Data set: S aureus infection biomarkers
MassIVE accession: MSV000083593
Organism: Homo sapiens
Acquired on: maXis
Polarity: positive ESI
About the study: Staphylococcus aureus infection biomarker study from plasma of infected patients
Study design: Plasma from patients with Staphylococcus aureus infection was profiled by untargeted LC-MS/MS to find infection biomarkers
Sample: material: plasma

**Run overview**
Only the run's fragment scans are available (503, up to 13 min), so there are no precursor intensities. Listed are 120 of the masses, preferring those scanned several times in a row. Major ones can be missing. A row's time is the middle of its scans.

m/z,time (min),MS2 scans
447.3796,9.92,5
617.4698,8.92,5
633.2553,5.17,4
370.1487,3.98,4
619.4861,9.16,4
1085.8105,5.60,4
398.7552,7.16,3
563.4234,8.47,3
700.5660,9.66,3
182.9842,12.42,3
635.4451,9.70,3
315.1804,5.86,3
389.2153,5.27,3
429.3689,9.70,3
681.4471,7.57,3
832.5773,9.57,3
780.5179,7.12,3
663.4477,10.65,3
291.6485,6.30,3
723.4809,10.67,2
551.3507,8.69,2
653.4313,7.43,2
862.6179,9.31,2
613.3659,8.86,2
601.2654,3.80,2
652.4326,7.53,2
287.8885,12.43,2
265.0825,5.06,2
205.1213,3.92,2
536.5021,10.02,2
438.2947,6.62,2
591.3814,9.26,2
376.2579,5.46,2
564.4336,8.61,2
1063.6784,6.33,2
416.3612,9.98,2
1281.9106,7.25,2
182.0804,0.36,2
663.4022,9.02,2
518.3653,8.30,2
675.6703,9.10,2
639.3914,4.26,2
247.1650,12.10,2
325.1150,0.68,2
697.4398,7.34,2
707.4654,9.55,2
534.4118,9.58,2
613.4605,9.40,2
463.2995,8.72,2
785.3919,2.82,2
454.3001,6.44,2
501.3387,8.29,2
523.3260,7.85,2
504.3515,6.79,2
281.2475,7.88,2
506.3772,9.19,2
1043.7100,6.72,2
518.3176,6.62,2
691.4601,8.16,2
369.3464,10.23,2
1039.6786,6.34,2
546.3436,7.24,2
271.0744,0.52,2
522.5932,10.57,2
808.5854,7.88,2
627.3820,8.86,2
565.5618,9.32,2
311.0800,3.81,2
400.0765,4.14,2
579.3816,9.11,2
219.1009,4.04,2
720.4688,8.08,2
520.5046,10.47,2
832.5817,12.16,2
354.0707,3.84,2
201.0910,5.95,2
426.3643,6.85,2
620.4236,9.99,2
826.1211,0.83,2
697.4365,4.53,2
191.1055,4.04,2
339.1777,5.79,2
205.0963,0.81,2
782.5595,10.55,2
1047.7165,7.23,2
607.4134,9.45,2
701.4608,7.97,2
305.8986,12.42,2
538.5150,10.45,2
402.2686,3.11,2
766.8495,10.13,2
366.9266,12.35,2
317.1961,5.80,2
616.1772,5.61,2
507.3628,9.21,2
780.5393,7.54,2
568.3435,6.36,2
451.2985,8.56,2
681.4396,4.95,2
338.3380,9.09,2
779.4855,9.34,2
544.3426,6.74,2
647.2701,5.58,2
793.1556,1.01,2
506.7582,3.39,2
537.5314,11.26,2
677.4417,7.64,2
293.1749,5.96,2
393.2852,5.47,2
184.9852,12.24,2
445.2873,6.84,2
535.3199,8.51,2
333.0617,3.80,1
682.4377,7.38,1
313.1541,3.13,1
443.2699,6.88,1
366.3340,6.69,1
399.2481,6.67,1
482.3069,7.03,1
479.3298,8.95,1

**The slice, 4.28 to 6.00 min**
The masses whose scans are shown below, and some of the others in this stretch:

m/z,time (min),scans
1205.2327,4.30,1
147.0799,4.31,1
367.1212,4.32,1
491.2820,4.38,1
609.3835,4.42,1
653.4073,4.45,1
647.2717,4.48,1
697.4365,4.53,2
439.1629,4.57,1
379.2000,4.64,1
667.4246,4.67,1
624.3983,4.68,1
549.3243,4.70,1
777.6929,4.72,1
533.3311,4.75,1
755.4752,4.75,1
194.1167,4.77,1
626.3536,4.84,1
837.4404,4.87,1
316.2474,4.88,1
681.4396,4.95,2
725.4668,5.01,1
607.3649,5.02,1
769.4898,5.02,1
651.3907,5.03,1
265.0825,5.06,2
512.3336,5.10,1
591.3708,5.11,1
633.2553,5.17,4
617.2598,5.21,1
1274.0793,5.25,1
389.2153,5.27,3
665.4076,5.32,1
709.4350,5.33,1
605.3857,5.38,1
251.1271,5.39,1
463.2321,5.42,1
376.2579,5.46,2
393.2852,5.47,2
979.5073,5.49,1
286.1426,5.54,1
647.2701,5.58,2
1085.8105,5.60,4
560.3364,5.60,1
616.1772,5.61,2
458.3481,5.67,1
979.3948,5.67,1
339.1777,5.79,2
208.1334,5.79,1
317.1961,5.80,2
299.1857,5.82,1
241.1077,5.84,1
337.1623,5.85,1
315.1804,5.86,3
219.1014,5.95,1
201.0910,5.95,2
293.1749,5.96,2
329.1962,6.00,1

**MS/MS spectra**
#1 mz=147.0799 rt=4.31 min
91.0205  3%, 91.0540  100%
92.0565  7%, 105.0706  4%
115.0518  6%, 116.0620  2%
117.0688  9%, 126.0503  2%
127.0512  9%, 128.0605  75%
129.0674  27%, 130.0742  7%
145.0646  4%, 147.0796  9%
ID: Best ion formula, uncertain: C10H11O+. Estimated probability 0.85.
Peaks:
m/z 147.0796 precursor
m/z 117.0688 C9H9+
m/z 91.0540 C7H7+

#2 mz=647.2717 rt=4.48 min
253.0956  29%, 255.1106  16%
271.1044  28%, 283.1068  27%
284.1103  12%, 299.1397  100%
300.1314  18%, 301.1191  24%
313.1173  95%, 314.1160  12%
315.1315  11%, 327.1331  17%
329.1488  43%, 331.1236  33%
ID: Candidate ion formulas, none certain: C31H43N4O9S+, score 0.14; C27H43N4O14+, score 0.14; C39H39N2O7+, score 0.10.

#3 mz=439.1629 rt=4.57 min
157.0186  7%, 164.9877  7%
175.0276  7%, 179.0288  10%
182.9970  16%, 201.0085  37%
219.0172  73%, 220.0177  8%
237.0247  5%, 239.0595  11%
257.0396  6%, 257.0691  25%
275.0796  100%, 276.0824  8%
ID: Ion C22H24ClN6O2+, likely [M+H]+ of C22H23ClN6O2; structure open. This scan alone may not settle the call. Estimated probability 0.77.
Peaks:
m/z 201.0085 C12H6ClO+
Structure candidates for C22H23ClN6O2 [M+H]+, most likely first:
CC(O)CCc1nc(Cl)c(CO)n1Cc1ccc(-c2ccccc2-c2nn[nH]n2)cc1 (0.25)
CCCCc1nc(Cl)c(C(O)O)n1Cc1ccc(-c2ccccc2-c2nn[nH]n2)cc1 (0.21)
CCCC(O)c1nc(Cl)c(CO)n1Cc1ccc(-c2ccccc2-c2nn[nH]n2)cc1 (0.07)
other (0.47)

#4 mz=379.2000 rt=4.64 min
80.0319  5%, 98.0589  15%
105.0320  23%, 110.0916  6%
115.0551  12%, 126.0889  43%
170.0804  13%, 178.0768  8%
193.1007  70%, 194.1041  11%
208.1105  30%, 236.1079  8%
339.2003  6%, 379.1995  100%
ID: Ion C23H27N2O3+, likely [M+H]+ of C23H26N2O3; structure open. Estimated probability 0.84.
Peaks:
m/z 379.1995 precursor
m/z 236.1079 C16H14NO+
m/z 208.1105 C15H14N+
m/z 193.1007 C15H13+
m/z 170.0804 C8H12NO3+
m/z 115.0551 C9H7+
m/z 105.0320 C7H5O+
m/z 98.0589 C5H8NO+
Structure candidates for C23H26N2O3 [M+H]+, most likely first:
O=C(OC1C[N+]2([O-])CCC1CC2)N1CCc2ccccc2C1c1ccccc1 (0.29)
O=C(OC1CN2CCC1C(O)C2)N1CCc2ccccc2C1c1ccccc1 (in silico) (0.07)
other (0.64)

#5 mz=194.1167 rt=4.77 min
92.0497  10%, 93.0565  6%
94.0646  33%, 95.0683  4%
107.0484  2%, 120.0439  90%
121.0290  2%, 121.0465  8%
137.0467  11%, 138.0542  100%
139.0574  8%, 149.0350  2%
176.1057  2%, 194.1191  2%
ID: [M+H]+, C11H15NO2, CCCCOC(=O)c1ccc(N)cc1, Butyl 4-aminobenzoate [level 2].
Peaks:
m/z 138.0542 C7H8NO2+
m/z 120.0439 C7H6NO+
m/z 94.0646 C6H8N+
m/z 92.0497 C6H6N+

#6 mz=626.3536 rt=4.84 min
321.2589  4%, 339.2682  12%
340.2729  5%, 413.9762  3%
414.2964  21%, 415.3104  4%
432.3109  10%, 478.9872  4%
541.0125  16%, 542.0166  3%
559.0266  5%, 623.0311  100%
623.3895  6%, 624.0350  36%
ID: Ion C32H52NO11+, likely [M+H]+ of C32H51NO11; structure open. Much of the strong signal is not assigned to this ion.

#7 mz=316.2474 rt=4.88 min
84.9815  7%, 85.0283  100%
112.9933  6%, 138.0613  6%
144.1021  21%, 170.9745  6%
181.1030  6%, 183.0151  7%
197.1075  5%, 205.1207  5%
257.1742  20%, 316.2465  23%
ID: Level 3: CAR 10:0 | C17H33NO4 | [M+H]+.
Peaks:
m/z 316.2465 precursor
m/z 257.1742 C14H25O4+
m/z 144.1021 C7H14NO2+
m/z 85.0283 C4H5O2+

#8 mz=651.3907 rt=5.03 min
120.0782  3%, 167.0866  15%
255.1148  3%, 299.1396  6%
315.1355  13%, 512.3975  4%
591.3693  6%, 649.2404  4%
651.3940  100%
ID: Mass differences fit C2H4O2 to 591.3693. Candidate ion formulas, none certain: C36H59O8S+, score 0.11.

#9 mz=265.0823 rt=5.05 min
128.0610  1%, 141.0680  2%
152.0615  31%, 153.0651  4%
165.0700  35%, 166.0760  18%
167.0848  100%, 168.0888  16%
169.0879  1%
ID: Candidate ion formulas, none certain: C15H14NaO3+, score 0.10.

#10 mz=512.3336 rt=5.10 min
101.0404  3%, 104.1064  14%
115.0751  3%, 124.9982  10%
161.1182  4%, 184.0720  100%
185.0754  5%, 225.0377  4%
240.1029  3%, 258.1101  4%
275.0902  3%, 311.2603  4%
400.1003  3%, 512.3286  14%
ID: A weak lead: LPC 16:0;O, C24H50NO8P, [M+H]+. Estimated probability 0.95.
Peaks:
m/z 512.3286 precursor
m/z 184.0720 C5H15NO4P+
m/z 124.9982 C2H6O4P+
m/z 104.1064 C5H14NO+

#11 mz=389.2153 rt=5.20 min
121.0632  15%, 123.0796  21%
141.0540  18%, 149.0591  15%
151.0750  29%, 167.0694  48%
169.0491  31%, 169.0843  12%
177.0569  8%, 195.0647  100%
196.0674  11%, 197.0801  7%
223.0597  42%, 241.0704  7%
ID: Ion C19H33O8+, likely [M+H]+ of C19H32O8; structure open. This scan alone may not settle the call. Estimated probability 0.88.
Peaks:
m/z 197.0801 C10H13O4+
m/z 195.0647 C10H11O4+
m/z 169.0843 C9H13O3+
m/z 169.0491 C8H9O4+
m/z 167.0694 C9H11O3+
m/z 151.0750 C9H11O2+
m/z 149.0591 C9H9O2+
m/z 141.0540 C7H9O3+
m/z 123.0796 C8H11O+
m/z 121.0632 C8H9O+
Structure candidates for C19H32O8 [M+H]+, most likely first:
CC(C)(COC(=O)CCCCCCCC(=O)O)COC(=O)CCCC(=O)O (in silico) (0.15)
other (0.85)

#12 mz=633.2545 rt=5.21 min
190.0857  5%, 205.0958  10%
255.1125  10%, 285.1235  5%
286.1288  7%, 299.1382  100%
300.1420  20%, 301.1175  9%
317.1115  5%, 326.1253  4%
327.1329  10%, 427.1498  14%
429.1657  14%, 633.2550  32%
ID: Best ion formula, uncertain: C33H37N4O9+. Estimated probability 0.66.
Peaks:
m/z 633.2550 precursor
m/z 327.1329 C18H19N2O4+
m/z 317.1115 C16H17N2O5+
m/z 301.1175 C16H17N2O4+
m/z 299.1382 C17H19N2O3+
m/z 286.1288 C13H20NO6+
m/z 255.1125 C15H15N2O2+
m/z 205.0958 C11H13N2O2+
m/z 190.0857 C11H12NO2+

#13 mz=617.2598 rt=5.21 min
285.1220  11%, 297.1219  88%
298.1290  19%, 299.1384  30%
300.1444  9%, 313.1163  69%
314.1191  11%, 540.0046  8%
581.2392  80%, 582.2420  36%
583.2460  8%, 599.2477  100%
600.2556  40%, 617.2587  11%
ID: Best ion formula, uncertain: C33H37N4O8+. This scan alone may not settle the call. Estimated probability 0.75.
Peaks:
m/z 617.2587 precursor
m/z 599.2477 C33H35N4O7+
m/z 581.2392 C33H33N4O6+
m/z 313.1163 C17H17N2O4+
m/z 299.1384 C17H19N2O3+
m/z 298.1290 C14H20NO6+
m/z 297.1219 C17H17N2O3+
m/z 285.1220 C16H17N2O3+

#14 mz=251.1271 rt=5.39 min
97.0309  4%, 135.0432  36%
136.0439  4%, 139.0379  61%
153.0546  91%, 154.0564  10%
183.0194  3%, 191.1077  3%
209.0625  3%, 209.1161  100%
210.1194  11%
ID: Ion C14H19O4+, likely [M+H]+ of C14H18O4; structure open. Estimated probability 0.79.
Peaks:
m/z 209.1161 C12H17O3+
m/z 153.0546 C8H9O3+
m/z 139.0379 C7H7O3+
m/z 135.0432 C8H7O2+

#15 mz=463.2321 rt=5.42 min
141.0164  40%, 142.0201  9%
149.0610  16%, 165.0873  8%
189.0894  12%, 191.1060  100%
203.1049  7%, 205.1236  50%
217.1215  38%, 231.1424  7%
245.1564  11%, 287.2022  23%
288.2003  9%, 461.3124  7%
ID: Composition C25H35O8+; not identified further. Estimated probability 0.98.
Peaks:
m/z 287.2022 C19H27O2+
m/z 217.1215 C14H17O2+
m/z 203.1049 C13H15O2+
m/z 191.1060 C12H15O2+
m/z 189.0894 C12H13O2+
m/z 141.0164 C6H5O4+

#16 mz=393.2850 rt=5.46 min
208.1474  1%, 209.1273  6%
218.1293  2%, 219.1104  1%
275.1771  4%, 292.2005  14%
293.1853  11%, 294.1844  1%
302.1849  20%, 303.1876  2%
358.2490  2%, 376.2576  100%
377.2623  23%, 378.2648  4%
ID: [M+NH4]+ of C21H33N3O3; best candidate, uncertain: CC(C)(C)C(=O)Nc1cc(NC(=O)C(C)(C)C)cc(NC(=O)C(C)(C)C)c1. Estimated probability 0.67. Likely class: Benzene and substituted derivatives.
Peaks:
m/z 376.2576 C21H34N3O3+
m/z 293.1853 C16H25N2O3+
m/z 292.2005 C16H26N3O2+
m/z 209.1273 C11H17N2O2+
Structure candidates for C21H33N3O3 [M+NH4]+, most likely first:
CC(C)(C)C(=O)Nc1cc(NC(=O)C(C)(C)C)cc(NC(=O)C(C)(C)C)c1 (0.67)
N-[3,5-bis(2-methylbutanoylamino)phenyl]-2-methylbutanamide, CCC(C)C(=O)Nc1cc(NC(=O)C(C)CC)cc(NC(=O)C(C)CC)c1 (0.05)
other (0.28)

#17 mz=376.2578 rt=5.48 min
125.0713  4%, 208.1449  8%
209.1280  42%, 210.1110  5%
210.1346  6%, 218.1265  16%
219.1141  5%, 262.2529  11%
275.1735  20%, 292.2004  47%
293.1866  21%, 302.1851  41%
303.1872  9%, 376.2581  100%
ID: Appears at about the same time as scan 16, and together they fit one molecule, C21H33N3O3, as [M+NH4]+ there and [M+H]+ here. Likely CC(C)(C)C(=O)Nc1cc(NC(=O)C(C)(C)C)cc(NC(=O)C(C)(C)C)c1 (C21H33N3O3, [M+H]+). Estimated probability 0.70. Likely class: Benzene and substituted derivatives.
Peaks:
m/z 376.2581 precursor
m/z 302.1851 C17H24N3O2+
m/z 292.2004 C16H26N3O2+
m/z 275.1735 C16H23N2O2+
m/z 262.2529 C18H32N+
m/z 219.1141 C12H15N2O2+
m/z 218.1265 C12H16N3O+
m/z 210.1110 C11H16NO3+
m/z 209.1280 C11H17N2O2+
m/z 125.0713 C6H9N2O+
Structure candidates for C21H33N3O3 [M+H]+, most likely first:
CC(C)(C)C(=O)Nc1cc(NC(=O)C(C)(C)C)cc(NC(=O)C(C)(C)C)c1 (0.70)
other (0.30)

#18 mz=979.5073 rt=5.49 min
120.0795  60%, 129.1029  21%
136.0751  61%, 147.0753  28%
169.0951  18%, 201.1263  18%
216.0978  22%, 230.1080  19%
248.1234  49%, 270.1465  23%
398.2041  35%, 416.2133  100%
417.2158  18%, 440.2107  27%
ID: Fragments with one fitting formula: 129.1029 C6H13N2O+.

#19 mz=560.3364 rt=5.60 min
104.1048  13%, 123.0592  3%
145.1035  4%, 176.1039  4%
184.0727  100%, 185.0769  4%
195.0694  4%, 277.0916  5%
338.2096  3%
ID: Ion C28H51NO8P+, likely [M+H]+ of C28H50NO8P; structure open. Estimated probability 0.82. Likely class: Glycerophospholipids. This scan alone may not settle the call.
Peaks:
m/z 184.0727 C5H15NO4P+

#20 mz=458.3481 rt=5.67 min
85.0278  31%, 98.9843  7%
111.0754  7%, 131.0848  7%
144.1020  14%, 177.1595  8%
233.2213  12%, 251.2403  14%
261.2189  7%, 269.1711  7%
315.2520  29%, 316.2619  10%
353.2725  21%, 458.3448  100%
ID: acylcarnitine; CAR 18:1;O2; C25H47NO6; [M+H]+.
Peaks:
m/z 458.3448 precursor
m/z 315.2520 C18H35O4+
m/z 269.1711 C15H25O4+
m/z 144.1020 C7H14NO2+
m/z 131.0848 C10H11+
m/z 85.0278 C4H5O2+

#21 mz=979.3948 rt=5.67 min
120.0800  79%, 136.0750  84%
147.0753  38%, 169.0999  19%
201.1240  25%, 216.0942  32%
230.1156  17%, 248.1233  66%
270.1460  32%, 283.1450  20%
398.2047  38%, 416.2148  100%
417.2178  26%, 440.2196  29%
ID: Not annotated.

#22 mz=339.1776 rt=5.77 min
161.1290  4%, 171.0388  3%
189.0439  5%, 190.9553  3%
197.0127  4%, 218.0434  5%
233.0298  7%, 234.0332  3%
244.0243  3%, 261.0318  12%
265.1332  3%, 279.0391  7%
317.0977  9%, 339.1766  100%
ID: Composition C16H28NaO6+; not identified further. This ion alone may not settle the call.

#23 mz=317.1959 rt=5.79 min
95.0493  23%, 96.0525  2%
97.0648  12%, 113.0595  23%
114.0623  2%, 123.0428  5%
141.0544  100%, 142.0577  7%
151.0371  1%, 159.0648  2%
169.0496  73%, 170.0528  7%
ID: Ion C16H29O6+, likely [M+H]+ of C16H28O6; structure open. Estimated probability 0.98.
Peaks:
m/z 169.0496 C8H9O4+
m/z 141.0544 C7H9O3+
m/z 123.0428 C7H7O2+
m/z 113.0595 C6H9O2+
m/z 97.0648 C6H9O+
m/z 95.0493 C6H7O+

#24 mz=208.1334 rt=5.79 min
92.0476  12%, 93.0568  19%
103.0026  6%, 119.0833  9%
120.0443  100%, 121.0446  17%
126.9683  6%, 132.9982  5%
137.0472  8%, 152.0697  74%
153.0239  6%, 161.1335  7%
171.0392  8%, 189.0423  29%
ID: Composition C12H18NO2+; not identified further. Estimated probability 0.95.
Peaks:
m/z 152.0697 C8H10NO2+
m/z 120.0443 C7H6NO+
m/z 119.0833 C9H11+
m/z 92.0476 C6H6N+

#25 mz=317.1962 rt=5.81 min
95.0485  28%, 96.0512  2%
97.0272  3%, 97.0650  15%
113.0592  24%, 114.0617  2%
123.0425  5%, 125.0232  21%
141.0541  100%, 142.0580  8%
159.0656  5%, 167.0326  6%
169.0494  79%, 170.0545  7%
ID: Ion C16H29O6+, likely [M+H]+ of C16H28O6; structure open. Estimated probability 0.97.
Peaks:
m/z 169.0494 C8H9O4+
m/z 167.0326 C8H7O4+
m/z 159.0656 C7H11O4+
m/z 141.0541 C7H9O3+
m/z 125.0232 C6H5O3+
m/z 123.0425 C7H7O2+
m/z 113.0592 C6H9O2+
m/z 97.0650 C6H9O+
m/z 95.0485 C6H7O+

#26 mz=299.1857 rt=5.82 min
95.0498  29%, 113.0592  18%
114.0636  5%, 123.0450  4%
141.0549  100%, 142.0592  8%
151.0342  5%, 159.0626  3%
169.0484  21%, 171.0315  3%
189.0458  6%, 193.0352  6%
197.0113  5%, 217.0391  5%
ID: Comes out with scan 23, and the two masses fit one molecule, C16H28O6, as [M+H]+ there and [M+H-H2O]+ here. The ion is then C16H27O5+.
Peaks:
m/z 169.0484 C8H9O4+
m/z 141.0549 C7H9O3+
m/z 113.0592 C6H9O2+
m/z 95.0498 C6H7O+

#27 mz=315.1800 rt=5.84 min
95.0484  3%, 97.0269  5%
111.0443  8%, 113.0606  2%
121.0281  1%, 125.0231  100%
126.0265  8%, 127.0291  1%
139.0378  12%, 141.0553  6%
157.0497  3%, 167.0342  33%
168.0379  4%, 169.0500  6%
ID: Best ion formula, uncertain: C16H27O6+. Estimated probability 0.59.
Peaks:
m/z 169.0500 C8H9O4+
m/z 167.0342 C8H7O4+
m/z 141.0553 C7H9O3+
m/z 139.0378 C7H7O3+
m/z 125.0231 C6H5O3+
m/z 111.0443 C6H7O2+
m/z 97.0269 C5H5O2+

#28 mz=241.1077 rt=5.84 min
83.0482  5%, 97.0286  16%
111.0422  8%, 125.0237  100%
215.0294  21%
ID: Candidate ion formulas, none certain: C12H17O5+, score 0.30.

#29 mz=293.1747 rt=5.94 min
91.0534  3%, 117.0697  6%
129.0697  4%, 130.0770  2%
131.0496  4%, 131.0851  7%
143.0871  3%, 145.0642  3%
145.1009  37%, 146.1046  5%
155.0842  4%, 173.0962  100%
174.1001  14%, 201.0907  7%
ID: Ion C17H25O4+, likely [M+H]+ of C17H24O4; structure open. Estimated probability 0.90.
Peaks:
m/z 173.0962 C12H13O+
m/z 145.1009 C11H13+
m/z 131.0851 C10H11+
m/z 131.0496 C9H7O+
m/z 117.0697 C9H9+
Structure candidates for C17H24O4 [M+H]+, most likely first:
diethyl 2-benzylhexanedioate, CCOC(=O)CCCC(Cc1ccccc1)C(=O)OCC (0.07)
diethyl 2-ethyl-2-(2-phenylethyl)propanedioate, CCOC(=O)C(CC)(CCc1ccccc1)C(=O)OCC (0.04)
other (0.89)

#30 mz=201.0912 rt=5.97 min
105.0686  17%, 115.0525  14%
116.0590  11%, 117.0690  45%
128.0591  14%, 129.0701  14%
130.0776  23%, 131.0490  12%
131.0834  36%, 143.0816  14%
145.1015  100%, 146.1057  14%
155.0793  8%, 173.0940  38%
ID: Composition C13H13O2+; not identified further. Estimated probability 0.99.
Peaks:
m/z 173.0940 C12H13O+
m/z 145.1015 C11H13+
m/z 131.0834 C10H11+
m/z 131.0490 C9H7O+
m/z 129.0701 C10H9+
m/z 117.0690 C9H9+
m/z 115.0525 C9H7+
m/z 105.0686 C8H9+

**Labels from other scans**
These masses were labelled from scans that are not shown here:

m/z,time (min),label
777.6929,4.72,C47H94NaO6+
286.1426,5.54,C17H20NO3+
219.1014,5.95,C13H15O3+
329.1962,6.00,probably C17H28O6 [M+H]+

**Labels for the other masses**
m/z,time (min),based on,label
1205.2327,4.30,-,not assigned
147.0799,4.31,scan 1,tentatively C10H11O+
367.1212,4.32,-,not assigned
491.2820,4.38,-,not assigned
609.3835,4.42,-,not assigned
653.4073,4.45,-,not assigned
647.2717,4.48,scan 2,not assigned
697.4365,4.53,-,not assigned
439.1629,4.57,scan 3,probably C22H23ClN6O2 [M+H]+
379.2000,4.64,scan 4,probably C23H26N2O3 [M+H]+
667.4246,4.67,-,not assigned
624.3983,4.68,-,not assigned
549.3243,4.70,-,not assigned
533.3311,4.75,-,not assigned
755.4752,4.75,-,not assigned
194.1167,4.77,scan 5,"putatively Butyl 4-aminobenzoate, C11H15NO2 [M+H]+"
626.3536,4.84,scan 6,probably C32H51NO11 [M+H]+ (the spectrum may be mixed)
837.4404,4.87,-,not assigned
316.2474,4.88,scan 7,"CAR 10:0, C17H33NO4 [M+H]+"
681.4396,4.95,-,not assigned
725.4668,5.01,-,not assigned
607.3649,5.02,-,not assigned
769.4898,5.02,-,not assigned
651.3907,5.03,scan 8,not assigned
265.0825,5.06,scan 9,not assigned
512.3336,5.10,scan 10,"tentatively LPC 16:0;O, C24H50NO8P [M+H]+"
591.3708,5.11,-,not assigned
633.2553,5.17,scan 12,tentatively C33H37N4O9+
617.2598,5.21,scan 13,tentatively C33H37N4O8+
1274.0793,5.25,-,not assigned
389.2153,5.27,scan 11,probably C19H32O8 [M+H]+
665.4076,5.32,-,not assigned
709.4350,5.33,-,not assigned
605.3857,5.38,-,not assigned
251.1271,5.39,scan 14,probably C14H18O4 [M+H]+
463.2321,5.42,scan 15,C25H35O8+
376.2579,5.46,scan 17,"likely CC(C)(C)C(=O)Nc1cc(NC(=O)C(C)(C)C)cc(NC(=O)C(C)(C)C)c1, C21H33N3O3 [M+H]+, usually a lab contaminant"
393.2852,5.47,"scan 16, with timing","probably [M+NH4]+ of the molecule that gives 376.2579 (C21H33N3O3), usually a lab contaminant"
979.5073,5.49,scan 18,not assigned
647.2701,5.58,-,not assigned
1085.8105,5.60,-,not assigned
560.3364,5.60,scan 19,probably C28H50NO8P [M+H]+
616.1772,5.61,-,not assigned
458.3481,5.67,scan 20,"CAR 18:1;O2, C25H47NO6 [M+H]+"
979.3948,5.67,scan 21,not assigned
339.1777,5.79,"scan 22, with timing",probably [M+Na]+ of the molecule that gives 317.1961 (C16H28O6)
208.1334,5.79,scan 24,C12H18NO2+
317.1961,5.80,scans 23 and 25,probably C16H28O6 [M+H]+
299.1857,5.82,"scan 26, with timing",probably [M+H-H2O]+ of the molecule that gives 317.1961 (C16H28O6)
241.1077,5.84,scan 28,not assigned
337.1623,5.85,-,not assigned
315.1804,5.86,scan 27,tentatively C16H27O6+
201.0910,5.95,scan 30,C13H13O2+
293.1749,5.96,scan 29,probably C17H24O4 [M+H]+

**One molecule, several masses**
- At 5.46 min, 2 masses probably come from one molecule, likely CC(C)(C)C(=O)Nc1cc(NC(=O)C(C)(C)C)cc(NC(=O)C(C)(C)C)c1 (C21H33N3O3), usually a lab contaminant: 376.2579 [M+H]+ and 393.2852 [M+NH4]+.
- At 5.80 min, 3 masses probably come from one molecule, C16H28O6: 317.1961 [M+H]+, 339.1777 [M+Na]+ and 299.1857 [M+H-H2O]+.